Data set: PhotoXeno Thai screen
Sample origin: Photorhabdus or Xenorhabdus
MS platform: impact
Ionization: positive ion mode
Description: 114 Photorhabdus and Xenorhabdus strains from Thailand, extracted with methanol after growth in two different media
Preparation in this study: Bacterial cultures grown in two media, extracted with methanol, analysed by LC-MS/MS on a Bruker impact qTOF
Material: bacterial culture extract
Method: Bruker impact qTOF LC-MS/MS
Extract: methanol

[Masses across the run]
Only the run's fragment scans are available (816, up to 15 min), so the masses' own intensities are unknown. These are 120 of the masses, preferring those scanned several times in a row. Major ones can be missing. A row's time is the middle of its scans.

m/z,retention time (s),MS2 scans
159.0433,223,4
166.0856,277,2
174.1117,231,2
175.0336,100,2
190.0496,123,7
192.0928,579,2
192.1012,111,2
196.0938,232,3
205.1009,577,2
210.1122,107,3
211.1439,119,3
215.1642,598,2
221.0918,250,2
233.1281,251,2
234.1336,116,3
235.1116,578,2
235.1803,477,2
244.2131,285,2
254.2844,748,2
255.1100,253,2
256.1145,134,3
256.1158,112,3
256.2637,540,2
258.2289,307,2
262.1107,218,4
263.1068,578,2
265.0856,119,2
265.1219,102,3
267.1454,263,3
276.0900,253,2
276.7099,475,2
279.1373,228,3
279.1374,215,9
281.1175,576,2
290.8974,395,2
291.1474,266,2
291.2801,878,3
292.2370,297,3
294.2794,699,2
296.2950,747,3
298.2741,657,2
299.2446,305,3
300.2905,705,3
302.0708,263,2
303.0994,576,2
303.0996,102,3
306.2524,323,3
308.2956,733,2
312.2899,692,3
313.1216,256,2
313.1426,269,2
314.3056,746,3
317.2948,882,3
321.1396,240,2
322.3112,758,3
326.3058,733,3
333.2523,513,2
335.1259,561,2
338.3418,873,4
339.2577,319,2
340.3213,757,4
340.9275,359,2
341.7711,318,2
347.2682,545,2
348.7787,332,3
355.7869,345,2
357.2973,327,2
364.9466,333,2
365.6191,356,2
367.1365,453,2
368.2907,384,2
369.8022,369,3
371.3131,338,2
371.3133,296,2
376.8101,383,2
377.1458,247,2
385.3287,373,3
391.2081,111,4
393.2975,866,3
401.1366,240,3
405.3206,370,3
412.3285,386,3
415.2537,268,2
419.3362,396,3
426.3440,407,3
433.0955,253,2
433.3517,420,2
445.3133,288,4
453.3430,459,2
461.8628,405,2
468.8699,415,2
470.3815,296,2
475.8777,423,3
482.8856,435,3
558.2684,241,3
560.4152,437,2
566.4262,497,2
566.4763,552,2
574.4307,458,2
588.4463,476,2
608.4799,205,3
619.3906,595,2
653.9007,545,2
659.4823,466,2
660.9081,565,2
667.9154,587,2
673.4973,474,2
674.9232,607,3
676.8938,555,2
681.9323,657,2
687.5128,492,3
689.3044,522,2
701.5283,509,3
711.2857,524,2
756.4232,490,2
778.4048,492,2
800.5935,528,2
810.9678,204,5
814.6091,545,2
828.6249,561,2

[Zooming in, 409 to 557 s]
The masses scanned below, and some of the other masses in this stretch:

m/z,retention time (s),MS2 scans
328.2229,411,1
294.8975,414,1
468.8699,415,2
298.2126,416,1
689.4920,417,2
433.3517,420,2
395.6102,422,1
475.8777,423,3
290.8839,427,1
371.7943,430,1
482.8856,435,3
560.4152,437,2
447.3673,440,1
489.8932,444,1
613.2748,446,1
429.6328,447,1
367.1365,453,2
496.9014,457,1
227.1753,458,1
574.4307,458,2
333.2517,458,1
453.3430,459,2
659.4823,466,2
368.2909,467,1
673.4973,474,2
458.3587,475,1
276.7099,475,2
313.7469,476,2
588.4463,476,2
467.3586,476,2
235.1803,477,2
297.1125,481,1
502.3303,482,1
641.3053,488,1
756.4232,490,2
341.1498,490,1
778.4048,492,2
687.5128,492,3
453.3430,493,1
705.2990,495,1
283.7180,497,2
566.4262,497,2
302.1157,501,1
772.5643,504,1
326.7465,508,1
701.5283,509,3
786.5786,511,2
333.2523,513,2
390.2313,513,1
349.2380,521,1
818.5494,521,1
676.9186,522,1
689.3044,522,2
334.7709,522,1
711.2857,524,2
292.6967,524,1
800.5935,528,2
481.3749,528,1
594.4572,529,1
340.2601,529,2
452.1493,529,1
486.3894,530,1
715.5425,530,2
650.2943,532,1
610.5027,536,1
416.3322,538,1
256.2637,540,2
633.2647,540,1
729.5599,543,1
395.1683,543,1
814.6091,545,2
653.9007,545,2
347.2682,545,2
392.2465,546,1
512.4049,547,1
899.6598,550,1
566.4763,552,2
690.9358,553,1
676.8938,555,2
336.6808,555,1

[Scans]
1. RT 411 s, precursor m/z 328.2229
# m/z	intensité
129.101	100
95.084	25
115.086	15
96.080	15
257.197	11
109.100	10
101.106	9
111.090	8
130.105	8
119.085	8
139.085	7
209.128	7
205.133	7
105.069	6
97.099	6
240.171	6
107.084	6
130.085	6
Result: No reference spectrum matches. No confident formula. Fragments with one fitting formula: 115.086 C5H11N2O+, 101.106 C5H13N2+, 97.099 C7H13+.

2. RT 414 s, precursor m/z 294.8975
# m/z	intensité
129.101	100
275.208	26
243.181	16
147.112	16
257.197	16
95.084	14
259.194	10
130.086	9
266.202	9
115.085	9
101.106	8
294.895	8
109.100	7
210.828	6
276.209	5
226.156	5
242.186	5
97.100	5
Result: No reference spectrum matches. No confident formula.

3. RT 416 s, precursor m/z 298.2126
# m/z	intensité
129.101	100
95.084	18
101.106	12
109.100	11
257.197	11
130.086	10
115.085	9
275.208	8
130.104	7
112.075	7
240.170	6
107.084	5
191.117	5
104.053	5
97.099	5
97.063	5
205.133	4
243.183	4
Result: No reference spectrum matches. No confident formula. Fragments with one fitting formula: 115.085 C5H11N2O+, 101.106 C5H13N2+.

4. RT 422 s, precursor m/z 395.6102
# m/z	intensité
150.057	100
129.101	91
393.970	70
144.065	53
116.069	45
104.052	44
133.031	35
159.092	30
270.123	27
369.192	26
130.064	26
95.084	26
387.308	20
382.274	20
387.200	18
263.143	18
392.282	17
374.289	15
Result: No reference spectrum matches. No confident formula. Fragments with one fitting formula: 116.069 C5H10NO2+.

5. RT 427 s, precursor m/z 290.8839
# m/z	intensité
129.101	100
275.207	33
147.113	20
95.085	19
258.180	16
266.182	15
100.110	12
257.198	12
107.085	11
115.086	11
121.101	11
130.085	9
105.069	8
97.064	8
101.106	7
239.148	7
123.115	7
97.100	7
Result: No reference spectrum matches. No confident formula.

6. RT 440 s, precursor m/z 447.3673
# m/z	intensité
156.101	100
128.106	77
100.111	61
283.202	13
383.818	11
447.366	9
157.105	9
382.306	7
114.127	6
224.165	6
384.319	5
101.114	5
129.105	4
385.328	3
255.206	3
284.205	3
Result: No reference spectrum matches. Formula candidates: C26H47N4O2+ 0.14. Fragments with one fitting formula: 114.127 C7H16N+, 100.111 C6H14N+.

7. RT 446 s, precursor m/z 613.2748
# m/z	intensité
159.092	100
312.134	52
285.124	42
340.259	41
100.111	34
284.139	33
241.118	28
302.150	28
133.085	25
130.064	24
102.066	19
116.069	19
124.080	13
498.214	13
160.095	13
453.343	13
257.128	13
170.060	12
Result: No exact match. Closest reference: xeneprotide A, CC1OC(=O)C2CCCN2C(=O)C(Cc2c[nH]c3ccccc23)NC(=O)C(Cc2c[nH]c3ccccc23)NC(=O)C1NC(=O)Cc1ccccc1 ([M+H]+ 689.3082), shifted by -76.0313 (-C6H4). Ion C33H37N6O6+, neutral C33H36N6O6. The scaffold is a hypothesis.
Peak assignments:
498.214: C28H28N5O4+
170.060: C11H8NO+
159.092: C10H11N2+
130.064: C9H8N+
116.069: C5H10NO2+

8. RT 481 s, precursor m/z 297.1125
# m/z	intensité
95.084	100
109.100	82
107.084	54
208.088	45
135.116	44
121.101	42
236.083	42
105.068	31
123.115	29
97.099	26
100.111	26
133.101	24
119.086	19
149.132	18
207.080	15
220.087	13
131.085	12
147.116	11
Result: Ion C18H17O4+, likely [M+H]+ of C18H16O4; structure open. This scan alone may not settle the call. Confidence 0.76.
Peak assignments:
207.080: C15H11O+
133.101: C10H13+
131.085: C10H11+
119.086: C9H11+
107.084: C8H11+
105.068: C8H9+
95.084: C7H11+

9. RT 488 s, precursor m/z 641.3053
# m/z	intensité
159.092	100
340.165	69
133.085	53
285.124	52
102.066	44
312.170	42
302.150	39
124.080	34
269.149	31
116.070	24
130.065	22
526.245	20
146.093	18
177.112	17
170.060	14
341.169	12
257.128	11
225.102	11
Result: Ion C35H41N6O6+, likely [M+H]+ of C35H40N6O6; structure open. Confidence 0.96.
Peak assignments:
526.245: C30H32N5O4+
225.102: C14H13N2O+
170.060: C11H8NO+
159.092: C10H11N2+
130.065: C9H8N+
116.070: C5H10NO2+
102.066: C3H8N3O+

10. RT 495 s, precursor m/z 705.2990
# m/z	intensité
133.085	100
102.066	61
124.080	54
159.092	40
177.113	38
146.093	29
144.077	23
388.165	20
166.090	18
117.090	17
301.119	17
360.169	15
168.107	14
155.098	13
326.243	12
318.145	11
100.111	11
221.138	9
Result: Ion C39H41N6O7+, likely [M+H]+ of C39H40N6O7; structure open. Confidence 0.77.
Peak assignments:
159.092: C10H11N2+
144.077: C5H10N3O2+
117.090: C6H13O2+
102.066: C3H8N3O+
100.111: C6H14N+

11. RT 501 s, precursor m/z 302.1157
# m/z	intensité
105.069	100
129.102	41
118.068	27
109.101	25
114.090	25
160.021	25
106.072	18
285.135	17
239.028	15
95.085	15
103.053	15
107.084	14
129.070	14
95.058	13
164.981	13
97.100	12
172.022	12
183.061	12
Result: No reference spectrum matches. Formula candidates: C12H20N3O4S+ 0.12. Fragments with one fitting formula: 109.101 C8H13+, 97.100 C7H13+.

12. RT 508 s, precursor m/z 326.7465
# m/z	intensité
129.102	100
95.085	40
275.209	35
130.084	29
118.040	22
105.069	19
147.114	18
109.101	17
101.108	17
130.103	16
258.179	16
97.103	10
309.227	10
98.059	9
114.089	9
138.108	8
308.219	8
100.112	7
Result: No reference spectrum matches. No confident formula. Fragments with one fitting formula: 101.108 C5H13N2+, 100.112 C6H14N+, 97.103 C7H13+.

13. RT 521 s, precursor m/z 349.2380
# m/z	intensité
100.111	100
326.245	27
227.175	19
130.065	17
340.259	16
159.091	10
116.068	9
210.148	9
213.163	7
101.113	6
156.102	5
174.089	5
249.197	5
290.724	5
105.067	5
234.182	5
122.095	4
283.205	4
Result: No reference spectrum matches. No confident formula. Fragments with one fitting formula: 116.068 C5H10NO2+, 100.111 C6H14N+.

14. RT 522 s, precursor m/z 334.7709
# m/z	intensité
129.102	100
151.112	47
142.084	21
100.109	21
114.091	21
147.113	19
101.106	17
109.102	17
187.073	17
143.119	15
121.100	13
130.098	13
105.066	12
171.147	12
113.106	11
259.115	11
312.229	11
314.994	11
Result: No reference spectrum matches. No confident formula. Fragments with one fitting formula: 113.106 C6H13N2+, 109.102 C8H13+, 101.106 C5H13N2+.

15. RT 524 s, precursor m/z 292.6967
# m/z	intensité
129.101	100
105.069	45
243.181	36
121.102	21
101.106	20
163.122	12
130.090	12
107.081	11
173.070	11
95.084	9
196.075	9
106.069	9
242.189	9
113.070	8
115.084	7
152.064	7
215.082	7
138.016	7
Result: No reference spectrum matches. No confident formula.

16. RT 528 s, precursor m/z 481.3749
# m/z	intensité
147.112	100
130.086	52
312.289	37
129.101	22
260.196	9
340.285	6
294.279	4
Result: Ion formula probably C26H49N4O4+. Confidence 0.54.
Peak assignments:
340.285: C20H38NO3+
312.289: C19H38NO2+
294.279: C19H36NO+
147.112: C6H15N2O2+
130.086: C6H12NO2+

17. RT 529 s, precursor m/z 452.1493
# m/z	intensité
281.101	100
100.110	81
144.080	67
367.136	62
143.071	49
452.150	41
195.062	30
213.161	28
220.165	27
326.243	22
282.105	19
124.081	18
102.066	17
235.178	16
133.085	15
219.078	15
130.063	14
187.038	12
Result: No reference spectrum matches. Formula candidates: C16H26N3O12+ 0.13. Fragments with one fitting formula: 100.110 C6H14N+.

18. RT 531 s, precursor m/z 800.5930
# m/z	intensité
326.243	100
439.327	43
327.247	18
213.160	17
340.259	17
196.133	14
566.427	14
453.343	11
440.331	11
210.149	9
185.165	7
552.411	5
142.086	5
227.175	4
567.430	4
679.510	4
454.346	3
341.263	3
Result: Ion C44H78N7O6+, likely [M+H]+ of C44H77N7O6; structure open. Confidence 0.78. Likely class: Carboxylic acids and derivatives.
Peak assignments:
227.175: C12H23N2O2+
213.160: C11H21N2O2+
210.149: C12H20NO2+
196.133: C11H18NO2+
185.165: C10H21N2O+
142.086: C7H12NO2+
Candidates for C44H77N7O6 [M+H]+, with the chance of each:
CNC(C(=O)NC(C(=O)N(C)C(C(=O)N(C)C(C(=O)N(C)C(C(=O)N(C)C(CC(C)C)C(=O)NCCc1ccccc1)C(C)C)C(C)C)C(C)C)C(C)C)C(C)C (in silico): 12%
Rhabdopeptide 5, CNC(CC(C)C)C(=O)N(C)C(C(=O)NC(C(=O)N(C)C(C(=O)N(C)C(C(=O)N(C)C(C(=O)NCCc1ccccc1)C(C)C)C(C)C)C(C)C)C(C)C)C(C)C: 6%
something else: 82%

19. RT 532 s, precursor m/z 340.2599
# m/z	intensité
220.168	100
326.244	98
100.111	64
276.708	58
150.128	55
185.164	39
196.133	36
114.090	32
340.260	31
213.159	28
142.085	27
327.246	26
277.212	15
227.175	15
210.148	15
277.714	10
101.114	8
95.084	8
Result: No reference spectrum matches. No confident formula. Fragments with one fitting formula: 150.128 C10H16N+, 100.111 C6H14N+.

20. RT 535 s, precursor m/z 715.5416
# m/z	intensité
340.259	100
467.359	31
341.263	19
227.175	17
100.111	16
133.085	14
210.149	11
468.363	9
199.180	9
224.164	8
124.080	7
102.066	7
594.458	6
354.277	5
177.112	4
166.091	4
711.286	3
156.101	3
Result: Ion formula probably C40H71N6O5+. Confidence 0.65.
Peak assignments:
227.175: C12H23N2O2+
224.164: C13H22NO2+
210.149: C12H20NO2+
199.180: C11H23N2O+
102.066: C3H8N3O+
100.111: C6H14N+

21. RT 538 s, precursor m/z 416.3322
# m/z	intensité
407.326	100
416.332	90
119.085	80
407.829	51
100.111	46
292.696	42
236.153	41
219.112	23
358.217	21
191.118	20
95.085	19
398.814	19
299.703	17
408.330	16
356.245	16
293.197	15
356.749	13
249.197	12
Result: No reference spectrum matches. No confident formula. Fragments with one fitting formula: 100.111 C6H14N+.

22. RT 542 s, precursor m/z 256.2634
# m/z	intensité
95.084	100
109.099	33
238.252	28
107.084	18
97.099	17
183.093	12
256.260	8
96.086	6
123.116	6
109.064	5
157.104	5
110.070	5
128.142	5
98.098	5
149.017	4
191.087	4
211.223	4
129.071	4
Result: Ion formula probably C16H34NO+. Confidence 0.60.
Peak assignments:
256.260: precursor
238.252: C16H32N+
128.142: C8H18N+
123.116: C9H15+
109.099: C8H13+
107.084: C8H11+
98.098: C6H12N+
97.099: C7H13+
95.084: C7H11+

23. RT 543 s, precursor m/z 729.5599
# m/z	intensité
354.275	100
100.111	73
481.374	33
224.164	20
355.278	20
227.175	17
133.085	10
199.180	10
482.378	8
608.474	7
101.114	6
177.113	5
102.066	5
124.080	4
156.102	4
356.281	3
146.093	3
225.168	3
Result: Ion C41H73N6O5+, likely [M+H]+ of C41H72N6O5; structure open. Confidence 0.82. Likely class: Carboxylic acids and derivatives.
Peak assignments:
227.175: C12H23N2O2+
224.164: C13H22NO2+
199.180: C11H23N2O+
102.066: C3H8N3O+
100.111: C6H14N+
Candidates for C41H72N6O5 [M+H]+, with the chance of each:
CNC(CC(C)C)C(=O)N(C)C(CC(C)C)C(=O)NC(C(=O)N(C)C(CC(C)C)C(=O)N(C)C(CC(C)C)C(=O)NCCc1ccccc1)C(C)C: 6%
CNC(CC(C)C)C(=O)NC(C(=O)N(C)C(CC(C)C)C(=O)N(C)C(CC(C)C)C(=O)N(C)C(CC(C)C)C(=O)NCCc1ccccc1)C(C)C (in silico): 6%
something else: 88%

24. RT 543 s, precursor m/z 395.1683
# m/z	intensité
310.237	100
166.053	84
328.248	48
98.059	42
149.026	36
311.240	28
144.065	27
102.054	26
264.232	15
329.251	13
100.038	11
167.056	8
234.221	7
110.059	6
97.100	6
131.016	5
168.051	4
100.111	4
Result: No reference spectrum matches. No confident formula. Fragments with one fitting formula: 102.054 C4H8NO2+, 97.100 C7H13+.

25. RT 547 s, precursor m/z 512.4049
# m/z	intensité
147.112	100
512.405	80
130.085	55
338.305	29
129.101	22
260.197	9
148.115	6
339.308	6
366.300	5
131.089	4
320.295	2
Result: Ion C28H54N3O5+, likely [M+H]+ of C28H53N3O5; structure open. Confidence 0.83.
Peak assignments:
512.405: precursor
366.300: C22H40NO3+
338.305: C21H40NO2+
147.112: C6H15N2O2+
130.085: C6H12NO2+

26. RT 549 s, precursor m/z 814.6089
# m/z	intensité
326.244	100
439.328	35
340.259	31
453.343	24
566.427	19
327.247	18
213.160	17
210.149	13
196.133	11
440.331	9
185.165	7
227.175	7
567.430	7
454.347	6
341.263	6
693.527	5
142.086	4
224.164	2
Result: Ion formula probably C45H80N7O6+. Confidence 0.51.
Peak assignments:
227.175: C12H23N2O2+
213.160: C11H21N2O2+
210.149: C12H20NO2+
196.133: C11H18NO2+
185.165: C10H21N2O+
142.086: C7H12NO2+

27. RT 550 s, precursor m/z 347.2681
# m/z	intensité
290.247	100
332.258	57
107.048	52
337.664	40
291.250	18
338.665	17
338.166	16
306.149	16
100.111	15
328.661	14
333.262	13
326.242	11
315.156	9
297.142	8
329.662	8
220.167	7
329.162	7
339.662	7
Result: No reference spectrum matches. Formula candidates: C21H35N2O2+ 0.21. Fragments with one fitting formula: 100.111 C6H14N+.

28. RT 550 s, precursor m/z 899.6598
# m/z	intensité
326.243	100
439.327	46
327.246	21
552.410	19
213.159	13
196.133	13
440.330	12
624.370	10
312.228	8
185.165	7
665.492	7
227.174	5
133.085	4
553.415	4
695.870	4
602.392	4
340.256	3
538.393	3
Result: Tentatively CNC(C(=O)NC(C(=O)N(C)C(C(=O)N(C)C(C(=O)N(C)C(C(=O)N(C)C(C(=O)N(C)C(C(=O)NCCc1ccccc1)C(C)C)C(C)C)C(C)C)C(C)C)C(C)C)C(C)C)C(C)C or a related isomer (C49H86N8O7, [M+H]+). Confidence 0.63.
Peak assignments:
213.159: C11H21N2O2+
196.133: C11H18NO2+
185.165: C10H21N2O+

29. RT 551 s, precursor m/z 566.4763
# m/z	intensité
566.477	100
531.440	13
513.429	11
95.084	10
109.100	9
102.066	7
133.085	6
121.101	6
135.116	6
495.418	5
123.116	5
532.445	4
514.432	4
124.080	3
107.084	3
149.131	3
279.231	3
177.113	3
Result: Ion C34H64NO5+, likely [M+NH4]+ of C34H60O5; structure open. Confidence 0.79.
Peak assignments:
566.477: precursor
531.440: C34H59O4+
513.429: C34H57O3+
495.418: C34H55O2+
279.231: C18H31O2+
149.131: C11H17+
135.116: C10H15+
123.116: C9H15+
121.101: C9H13+
109.100: C8H13+
107.084: C8H11+
95.084: C7H11+

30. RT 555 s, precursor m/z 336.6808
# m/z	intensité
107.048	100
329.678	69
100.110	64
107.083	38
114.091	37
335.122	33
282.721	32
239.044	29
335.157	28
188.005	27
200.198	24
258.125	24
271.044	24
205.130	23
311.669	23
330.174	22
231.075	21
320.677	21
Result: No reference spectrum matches. No confident formula. Fragments with one fitting formula: 100.110 C6H14N+.

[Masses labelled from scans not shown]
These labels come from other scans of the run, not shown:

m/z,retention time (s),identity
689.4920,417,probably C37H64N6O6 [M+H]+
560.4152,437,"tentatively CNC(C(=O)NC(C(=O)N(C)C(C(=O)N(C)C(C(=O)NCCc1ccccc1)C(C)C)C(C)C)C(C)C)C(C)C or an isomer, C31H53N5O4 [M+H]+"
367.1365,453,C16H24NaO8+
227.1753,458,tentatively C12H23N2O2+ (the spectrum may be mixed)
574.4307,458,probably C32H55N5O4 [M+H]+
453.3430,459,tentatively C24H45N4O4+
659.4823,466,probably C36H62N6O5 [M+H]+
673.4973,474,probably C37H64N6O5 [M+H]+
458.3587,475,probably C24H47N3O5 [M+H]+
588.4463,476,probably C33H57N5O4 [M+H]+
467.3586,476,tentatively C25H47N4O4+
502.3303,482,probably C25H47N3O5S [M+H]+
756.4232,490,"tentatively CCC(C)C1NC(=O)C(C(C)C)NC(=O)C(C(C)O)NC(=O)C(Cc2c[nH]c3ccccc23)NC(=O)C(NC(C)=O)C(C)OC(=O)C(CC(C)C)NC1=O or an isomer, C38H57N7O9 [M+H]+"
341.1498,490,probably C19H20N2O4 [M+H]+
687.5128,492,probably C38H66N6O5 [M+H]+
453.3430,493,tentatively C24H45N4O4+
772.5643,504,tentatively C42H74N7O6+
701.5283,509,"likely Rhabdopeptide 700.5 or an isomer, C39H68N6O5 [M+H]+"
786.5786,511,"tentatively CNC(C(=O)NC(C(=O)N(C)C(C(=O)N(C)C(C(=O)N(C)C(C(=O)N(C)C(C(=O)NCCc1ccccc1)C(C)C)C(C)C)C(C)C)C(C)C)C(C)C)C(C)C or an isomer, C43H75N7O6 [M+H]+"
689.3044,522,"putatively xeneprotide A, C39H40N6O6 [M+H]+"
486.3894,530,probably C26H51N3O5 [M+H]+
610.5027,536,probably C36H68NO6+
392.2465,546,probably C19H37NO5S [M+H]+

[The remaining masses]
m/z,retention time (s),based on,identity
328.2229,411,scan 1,unknown
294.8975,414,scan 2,unknown
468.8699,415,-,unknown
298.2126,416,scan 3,unknown
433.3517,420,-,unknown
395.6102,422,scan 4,unknown
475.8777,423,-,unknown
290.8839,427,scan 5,unknown
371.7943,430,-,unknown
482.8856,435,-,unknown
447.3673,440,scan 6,unknown
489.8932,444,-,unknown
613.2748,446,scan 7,probably C33H36N6O6 [M+H]+
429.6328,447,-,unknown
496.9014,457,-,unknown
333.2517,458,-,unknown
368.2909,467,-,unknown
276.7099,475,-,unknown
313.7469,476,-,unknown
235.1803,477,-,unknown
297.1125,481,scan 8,probably C18H16O4 [M+H]+
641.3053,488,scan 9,probably C35H40N6O6 [M+H]+
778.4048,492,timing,probably [M+Na]+ of the molecule that gives 756.4232 (C38H57N7O9)
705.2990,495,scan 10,probably C39H40N6O7 [M+H]+
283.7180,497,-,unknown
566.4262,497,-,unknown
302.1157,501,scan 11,unknown
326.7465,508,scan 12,unknown
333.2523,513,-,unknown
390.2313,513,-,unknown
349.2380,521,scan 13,unknown
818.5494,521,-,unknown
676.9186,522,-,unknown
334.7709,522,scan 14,unknown
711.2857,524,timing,probably [M+Na]+ of the molecule that gives 689.3044 (putatively xeneprotide A)
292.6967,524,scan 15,unknown
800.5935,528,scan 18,probably C44H77N7O6 [M+H]+
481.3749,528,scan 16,tentatively C26H49N4O4+
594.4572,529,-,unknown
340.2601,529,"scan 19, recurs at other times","unknown (perhaps background, or a peak's tail)"
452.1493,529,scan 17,unknown
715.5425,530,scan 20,tentatively C40H71N6O5+
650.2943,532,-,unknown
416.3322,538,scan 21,unknown
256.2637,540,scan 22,tentatively C16H34NO+
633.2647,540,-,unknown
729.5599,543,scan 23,probably C41H72N6O5 [M+H]+
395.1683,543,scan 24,unknown
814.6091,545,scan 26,tentatively C45H80N7O6+
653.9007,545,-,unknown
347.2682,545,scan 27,unknown
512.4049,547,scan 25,probably C28H53N3O5 [M+H]+
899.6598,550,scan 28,"tentatively CNC(C(=O)NC(C(=O)N(C)C(C(=O)N(C)C(C(=O)N(C)C(C(=O)N(C)C(C(=O)N(C)C(C(=O)NCCc1ccccc1)C(C)C)C(C)C)C(C)C)C(C)C)C(C)C)C(C)C)C(C)C or an isomer, C49H86N8O7 [M+H]+"
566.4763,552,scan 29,probably C34H60O5 [M+NH4]+
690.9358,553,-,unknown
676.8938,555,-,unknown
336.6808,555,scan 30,unknown

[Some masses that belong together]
- At 490 s, 2 masses probably come from one molecule, tentatively CCC(C)C1NC(=O)C(C(C)C)NC(=O)C(C(C)O)NC(=O)C(Cc2c[nH]c3ccccc23)NC(=O)C(NC(C)=O)C(C)OC(=O)C(CC(C)C)NC1=O or an isomer (C38H57N7O9): 756.4232 [M+H]+ and 778.4048 [M+Na]+.
- At 522 s, 2 masses probably come from one molecule, putatively xeneprotide A (C39H40N6O6): 689.3044 [M+H]+ and 711.2857 [M+Na]+.